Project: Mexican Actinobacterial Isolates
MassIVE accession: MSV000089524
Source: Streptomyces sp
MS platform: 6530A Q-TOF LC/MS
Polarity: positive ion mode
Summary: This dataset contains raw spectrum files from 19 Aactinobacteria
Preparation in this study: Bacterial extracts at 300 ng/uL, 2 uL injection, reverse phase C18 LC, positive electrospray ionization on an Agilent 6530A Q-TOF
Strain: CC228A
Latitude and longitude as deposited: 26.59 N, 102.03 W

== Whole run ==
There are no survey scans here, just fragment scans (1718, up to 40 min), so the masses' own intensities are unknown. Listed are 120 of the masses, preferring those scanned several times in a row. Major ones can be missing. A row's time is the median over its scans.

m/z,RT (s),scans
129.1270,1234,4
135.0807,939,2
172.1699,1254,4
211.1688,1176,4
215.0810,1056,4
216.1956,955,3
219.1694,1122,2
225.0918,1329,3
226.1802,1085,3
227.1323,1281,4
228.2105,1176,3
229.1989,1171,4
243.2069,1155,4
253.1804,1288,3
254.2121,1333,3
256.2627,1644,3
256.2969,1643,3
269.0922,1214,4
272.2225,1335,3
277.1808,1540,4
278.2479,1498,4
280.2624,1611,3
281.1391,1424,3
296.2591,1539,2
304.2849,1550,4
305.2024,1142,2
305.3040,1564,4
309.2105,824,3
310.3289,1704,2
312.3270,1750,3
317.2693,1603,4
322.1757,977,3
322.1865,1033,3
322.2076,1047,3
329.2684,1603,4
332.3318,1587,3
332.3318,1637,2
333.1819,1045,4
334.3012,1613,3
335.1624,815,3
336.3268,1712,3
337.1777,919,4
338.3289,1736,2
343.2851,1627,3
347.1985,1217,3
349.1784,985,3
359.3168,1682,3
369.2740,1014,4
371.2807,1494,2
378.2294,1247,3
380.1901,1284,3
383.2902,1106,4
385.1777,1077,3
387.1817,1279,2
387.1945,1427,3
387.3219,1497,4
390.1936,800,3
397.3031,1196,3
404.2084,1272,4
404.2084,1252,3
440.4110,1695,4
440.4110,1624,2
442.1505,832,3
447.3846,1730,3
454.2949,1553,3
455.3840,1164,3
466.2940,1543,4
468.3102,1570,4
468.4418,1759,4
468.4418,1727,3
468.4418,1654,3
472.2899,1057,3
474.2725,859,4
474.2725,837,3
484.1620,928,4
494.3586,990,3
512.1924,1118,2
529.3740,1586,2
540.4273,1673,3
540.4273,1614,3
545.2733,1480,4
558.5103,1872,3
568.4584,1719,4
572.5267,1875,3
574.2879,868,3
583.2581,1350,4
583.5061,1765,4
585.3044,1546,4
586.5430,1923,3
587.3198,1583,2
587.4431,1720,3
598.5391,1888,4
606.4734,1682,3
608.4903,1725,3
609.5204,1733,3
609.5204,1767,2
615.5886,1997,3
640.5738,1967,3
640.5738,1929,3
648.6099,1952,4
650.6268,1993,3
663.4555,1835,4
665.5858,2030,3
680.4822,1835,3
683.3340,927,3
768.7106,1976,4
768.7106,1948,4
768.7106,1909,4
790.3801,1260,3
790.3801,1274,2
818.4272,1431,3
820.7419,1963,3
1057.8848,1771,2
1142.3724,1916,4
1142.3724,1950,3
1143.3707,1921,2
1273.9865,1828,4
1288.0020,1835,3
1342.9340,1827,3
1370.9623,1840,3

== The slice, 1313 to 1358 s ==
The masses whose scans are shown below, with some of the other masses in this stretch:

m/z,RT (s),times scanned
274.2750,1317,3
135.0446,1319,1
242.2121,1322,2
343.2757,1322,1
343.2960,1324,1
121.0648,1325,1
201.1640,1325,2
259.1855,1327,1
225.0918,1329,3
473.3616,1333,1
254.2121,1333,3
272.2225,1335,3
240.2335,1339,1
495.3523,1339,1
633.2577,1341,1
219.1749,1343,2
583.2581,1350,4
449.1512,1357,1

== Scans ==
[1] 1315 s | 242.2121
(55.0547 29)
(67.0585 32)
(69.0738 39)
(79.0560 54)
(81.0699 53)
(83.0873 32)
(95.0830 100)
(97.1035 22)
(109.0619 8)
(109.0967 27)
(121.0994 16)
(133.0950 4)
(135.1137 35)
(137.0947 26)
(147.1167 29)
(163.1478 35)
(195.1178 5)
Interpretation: Small ions: 83.0873 C6H11+, 55.0547 C4H7+.

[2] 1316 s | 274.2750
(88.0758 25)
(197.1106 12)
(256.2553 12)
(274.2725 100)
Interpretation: Ion formula C16H36NO2+; adduct and structure open. Estimated probability 0.95.
Peak assignments: 88.0758 = C4H10NO+ loss of C12H26O; 274.2725 = precursor

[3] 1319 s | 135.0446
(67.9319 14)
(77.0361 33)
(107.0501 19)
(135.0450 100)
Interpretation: Likely formula C8H6O2 ([M+H]+, ion C8H7O2+).

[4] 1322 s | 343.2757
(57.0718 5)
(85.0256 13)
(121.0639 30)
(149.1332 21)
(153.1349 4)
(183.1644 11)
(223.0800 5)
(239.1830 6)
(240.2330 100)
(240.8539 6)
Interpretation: Small ions: 149.1332 C11H17+. Tentative formulas, best first: C22H35N2O+, score 0.47.

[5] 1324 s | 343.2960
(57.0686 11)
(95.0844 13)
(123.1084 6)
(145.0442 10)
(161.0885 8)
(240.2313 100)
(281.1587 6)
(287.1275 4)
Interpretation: Ion formula C19H39N2O3+; adduct and structure open. Estimated probability 1.00.
Peak assignments: 57.0686 = C4H9+; 95.0844 = C7H11+; 240.2313 = C15H30NO+ loss of C4H9NO2

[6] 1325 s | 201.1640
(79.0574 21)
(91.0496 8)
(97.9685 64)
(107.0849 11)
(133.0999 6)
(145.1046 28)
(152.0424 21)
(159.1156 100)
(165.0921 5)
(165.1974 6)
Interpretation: Best ion formula, uncertain: C15H21+. Much of the strong signal is not assigned to this ion.

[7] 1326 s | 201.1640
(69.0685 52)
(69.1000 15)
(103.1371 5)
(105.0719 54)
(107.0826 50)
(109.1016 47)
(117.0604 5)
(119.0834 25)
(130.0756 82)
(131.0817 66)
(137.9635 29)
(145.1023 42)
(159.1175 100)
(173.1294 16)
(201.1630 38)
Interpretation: Ion formula C15H21+; adduct and structure open. Much of the strong signal is not assigned to this ion.

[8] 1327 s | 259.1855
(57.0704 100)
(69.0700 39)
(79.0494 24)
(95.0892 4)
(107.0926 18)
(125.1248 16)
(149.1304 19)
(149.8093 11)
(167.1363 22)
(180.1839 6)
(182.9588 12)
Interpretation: Small ions: 69.0700 C5H9+, 57.0704 C4H9+.

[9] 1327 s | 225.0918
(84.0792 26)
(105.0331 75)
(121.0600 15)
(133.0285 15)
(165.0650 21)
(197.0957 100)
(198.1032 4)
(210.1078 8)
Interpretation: Losses from the precursor: CO to 197.0957.

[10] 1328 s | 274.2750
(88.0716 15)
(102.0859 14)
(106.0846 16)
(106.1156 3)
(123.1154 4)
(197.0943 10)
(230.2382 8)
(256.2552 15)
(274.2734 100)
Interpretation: Best ion formula, uncertain: C16H36NO2+.

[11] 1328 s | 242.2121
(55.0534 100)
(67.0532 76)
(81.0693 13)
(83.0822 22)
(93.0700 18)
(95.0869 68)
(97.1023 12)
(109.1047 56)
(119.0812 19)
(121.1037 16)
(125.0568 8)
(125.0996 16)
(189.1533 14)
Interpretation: Ion formula C14H28NO2+; adduct and structure open. Estimated probability 1.00.
Peak assignments: 55.0534 = C4H7+ loss of C10H21NO2; 67.0532 = C5H7+ loss of C9H21NO2; 81.0693 = C6H9+ loss of C8H19NO2; 93.0700 = C7H9+; 95.0869 = C7H11+ loss of C7H17NO2; 97.1023 = C7H13+ loss of C7H15NO2

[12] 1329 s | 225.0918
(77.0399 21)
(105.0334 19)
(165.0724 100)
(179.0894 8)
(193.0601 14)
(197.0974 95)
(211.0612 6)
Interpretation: Losses from the precursor: CO to 197.0974, C2H4O2 to 165.0724.

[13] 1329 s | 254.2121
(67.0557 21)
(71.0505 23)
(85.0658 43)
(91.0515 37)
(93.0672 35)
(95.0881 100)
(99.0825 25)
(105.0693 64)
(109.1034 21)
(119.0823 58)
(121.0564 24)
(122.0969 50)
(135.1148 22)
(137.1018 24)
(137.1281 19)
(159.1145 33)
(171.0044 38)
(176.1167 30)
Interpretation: Best ion formula, uncertain: C15H28NO2+. Much of the strong signal is not assigned to this ion.

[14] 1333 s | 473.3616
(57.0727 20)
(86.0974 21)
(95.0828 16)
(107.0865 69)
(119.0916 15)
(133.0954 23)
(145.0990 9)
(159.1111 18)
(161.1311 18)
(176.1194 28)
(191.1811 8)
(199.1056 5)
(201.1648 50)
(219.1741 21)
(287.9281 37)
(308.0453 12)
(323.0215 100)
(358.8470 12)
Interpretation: Small ions: 133.0954 C5H13N2O2+, 107.0865 C8H11+, 86.0974 C5H12N+.

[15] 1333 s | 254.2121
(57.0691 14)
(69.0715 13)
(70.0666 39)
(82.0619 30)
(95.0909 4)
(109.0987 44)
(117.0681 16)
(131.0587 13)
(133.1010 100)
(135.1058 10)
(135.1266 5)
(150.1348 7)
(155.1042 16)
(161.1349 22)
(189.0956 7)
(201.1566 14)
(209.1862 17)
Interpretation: Best ion formula, uncertain: C15H28NO2+. Estimated probability 0.70.
Peak assignments: 57.0691 = C4H9+ loss of C11H19NO2; 69.0715 = C5H9+ loss of C10H19NO2; 70.0666 = C4H8N+ loss of C11H20O2; 117.0681 = C9H9+; 133.1010 = C10H13+

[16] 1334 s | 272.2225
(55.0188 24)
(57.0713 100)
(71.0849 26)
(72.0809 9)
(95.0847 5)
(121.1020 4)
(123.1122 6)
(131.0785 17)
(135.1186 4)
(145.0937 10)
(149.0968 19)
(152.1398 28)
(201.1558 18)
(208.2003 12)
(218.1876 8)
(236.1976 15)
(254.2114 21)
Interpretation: Likely formula C15H29NO3 ([M+H]+, ion C15H30NO3+). Estimated probability 0.87.
Peak assignments: 55.0188 = C3H3O+; 57.0713 = C4H9+; 71.0849 = C5H11+; 72.0809 = C4H10N+; 95.0847 = C7H11+ loss of C8H19NO3; 121.1020 = C9H13+; 135.1186 = C10H15+; 149.0968 = C10H13O+; 254.2114 = C15H28NO2+ loss of H2O

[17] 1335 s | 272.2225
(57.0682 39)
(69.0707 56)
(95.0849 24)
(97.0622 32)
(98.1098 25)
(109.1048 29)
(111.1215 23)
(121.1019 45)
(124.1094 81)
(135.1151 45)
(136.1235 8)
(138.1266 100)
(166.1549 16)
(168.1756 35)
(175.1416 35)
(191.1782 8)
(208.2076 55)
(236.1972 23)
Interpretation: Best ion formula, uncertain: C15H30NO3+. Estimated probability 0.83.
Peak assignments: 57.0682 = C4H9+; 69.0707 = C5H9+; 95.0849 = C7H11+ loss of C8H19NO3; 121.1019 = C9H13+; 135.1151 = C10H15+; 138.1266 = C9H16N+ loss of C6H14O3; 168.1756 = C11H22N+ loss of C4H8O3; 191.1782 = C14H23+; 208.2076 = C14H26N+ loss of CH2O2 + H2O

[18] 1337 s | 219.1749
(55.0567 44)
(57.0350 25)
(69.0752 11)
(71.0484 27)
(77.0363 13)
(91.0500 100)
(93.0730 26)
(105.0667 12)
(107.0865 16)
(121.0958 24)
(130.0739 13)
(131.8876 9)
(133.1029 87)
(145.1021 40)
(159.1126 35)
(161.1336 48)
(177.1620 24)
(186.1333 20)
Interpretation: Best ion formula, uncertain: C15H23O+. Much of the strong signal is not assigned to this ion.

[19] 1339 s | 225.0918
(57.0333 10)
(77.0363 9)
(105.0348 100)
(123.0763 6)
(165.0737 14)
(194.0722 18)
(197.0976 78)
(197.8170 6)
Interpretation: [M+H-H2O]+ of C15H14O3; best candidate, uncertain: methyl 2-hydroxy-2,2-diphenylacetate, COC(=O)C(O)(c1ccccc1)c1ccccc1. Estimated probability 0.64.
Chance of each structure for C15H14O3 [M+H-H2O]+: methyl 2-hydroxy-2,2-diphenylacetate, COC(=O)C(O)(c1ccccc1)c1ccccc1 (0.64); not listed (0.36)
Peak assignments: 57.0333 = C3H5O+ loss of C12H8O; 105.0348 = C7H5O+ loss of C8H8O; 197.0976 = C14H13O+ loss of CO

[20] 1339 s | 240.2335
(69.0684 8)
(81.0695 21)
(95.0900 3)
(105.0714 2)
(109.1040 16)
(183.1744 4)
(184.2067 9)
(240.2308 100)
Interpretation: Likely formula C15H29NO ([M+H]+, ion C15H30NO+). Estimated probability 0.77.
Chance of each structure for C15H29NO [M+H]+: CC=CCC1CCCC(CC(O)CCCC)N1 (in silico) (0.07); Pseudodistamine, CCCC=CC=CCNCC(O)CCCCC (0.05); not listed (0.88)
Peak assignments: 69.0684 = C5H9+ loss of C10H21NO; 81.0695 = C6H9+ loss of C9H21NO; 105.0714 = C8H9+; 183.1744 = C12H23O+ loss of C3H7N; 184.2067 = C12H26N+ loss of C3H4O; 240.2308 = precursor

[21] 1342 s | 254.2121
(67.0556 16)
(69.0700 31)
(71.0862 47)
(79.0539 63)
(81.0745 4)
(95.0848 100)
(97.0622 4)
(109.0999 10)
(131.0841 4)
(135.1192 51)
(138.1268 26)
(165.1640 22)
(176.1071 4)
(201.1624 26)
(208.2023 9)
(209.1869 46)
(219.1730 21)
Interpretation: Best ion formula, uncertain: C15H28NO2+. Estimated probability 0.90.
Peak assignments: 67.0556 = C5H7+ loss of C10H21NO2; 69.0700 = C5H9+ loss of C10H19NO2; 71.0862 = C5H11+ loss of C10H17NO2; 79.0539 = C6H7+ loss of C9H21NO2; 95.0848 = C7H11+ loss of C8H17NO2; 109.0999 = C8H13+ loss of C7H15NO2; 131.0841 = C10H11+; 138.1268 = C9H16N+ loss of C6H12O2; 165.1640 = C12H21+ loss of C3H7NO2; 201.1624 = C15H21+ loss of 2 H2O + NH3; 219.1730 = C15H23O+ loss of H2O + NH3

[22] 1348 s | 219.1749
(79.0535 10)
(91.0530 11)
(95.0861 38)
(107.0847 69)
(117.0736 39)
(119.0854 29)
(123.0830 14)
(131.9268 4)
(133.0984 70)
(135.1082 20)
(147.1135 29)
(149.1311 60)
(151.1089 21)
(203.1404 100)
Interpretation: Ion formula C15H23O+; adduct and structure open. Much of the strong signal is not assigned to this ion.

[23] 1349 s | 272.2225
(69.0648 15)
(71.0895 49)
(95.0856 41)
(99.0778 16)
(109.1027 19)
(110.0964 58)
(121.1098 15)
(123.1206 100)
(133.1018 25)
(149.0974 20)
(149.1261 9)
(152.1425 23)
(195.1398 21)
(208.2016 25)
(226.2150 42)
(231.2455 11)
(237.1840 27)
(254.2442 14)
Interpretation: Best ion formula, uncertain: C15H30NO3+. Estimated probability 0.86.
Peak assignments: 95.0856 = C7H11+ loss of C8H19NO3; 109.1027 = C8H13+ loss of C7H17NO3; 110.0964 = C7H12N+ loss of C8H18O3; 133.1018 = C10H13+; 149.0974 = C10H13O+; 152.1425 = C10H18N+ loss of C5H12O3; 195.1398 = C12H19O2+; 226.2150 = C14H28NO+ loss of CH2O2; 237.1840 = C15H25O2+ loss of H2O + NH3

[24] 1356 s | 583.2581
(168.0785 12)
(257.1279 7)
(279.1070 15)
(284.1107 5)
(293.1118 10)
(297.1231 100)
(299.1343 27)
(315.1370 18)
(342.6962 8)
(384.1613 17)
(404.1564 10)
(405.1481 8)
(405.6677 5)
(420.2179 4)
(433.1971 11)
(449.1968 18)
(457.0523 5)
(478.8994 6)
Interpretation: Best ion formula, uncertain: C33H35N4O6+. Estimated probability 0.60.
Peak assignments: 257.1279 = C15H17N2O2+; 279.1070 = C12H15N4O4+; 284.1107 = C13H18NO6+; 293.1118 = C14H17N2O5+; 299.1343 = C12H19N4O5+; 384.1613 = C25H22NO3+ loss of C8H13N3O3; 433.1971 = C27H29O5+ loss of C6H6N4O

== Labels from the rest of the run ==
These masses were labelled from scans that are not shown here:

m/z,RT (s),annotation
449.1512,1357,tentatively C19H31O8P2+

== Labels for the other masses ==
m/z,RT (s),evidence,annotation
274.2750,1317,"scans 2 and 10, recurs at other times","C16H36NO2+ (perhaps background, or a peak's tail)"
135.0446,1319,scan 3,probably C8H6O2 [M+H]+
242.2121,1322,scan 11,C14H28NO2+
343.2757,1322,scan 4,no label
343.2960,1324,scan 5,C19H39N2O3+
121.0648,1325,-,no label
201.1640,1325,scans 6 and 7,tentatively C15H21+ (the spectrum may be mixed)
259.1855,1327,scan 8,no label
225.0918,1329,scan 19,"tentatively methyl 2-hydroxy-2,2-diphenylacetate, C15H14O3 [M+H-H2O]+"
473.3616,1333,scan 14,no label
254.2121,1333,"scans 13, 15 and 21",tentatively C15H28NO2+ (the spectrum may be mixed)
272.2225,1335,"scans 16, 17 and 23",probably C15H29NO3 [M+H]+
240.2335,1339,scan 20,probably C15H29NO [M+H]+
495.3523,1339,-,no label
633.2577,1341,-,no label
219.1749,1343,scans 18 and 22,tentatively C15H23O+ (the spectrum may be mixed)
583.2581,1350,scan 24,tentatively C33H35N4O6+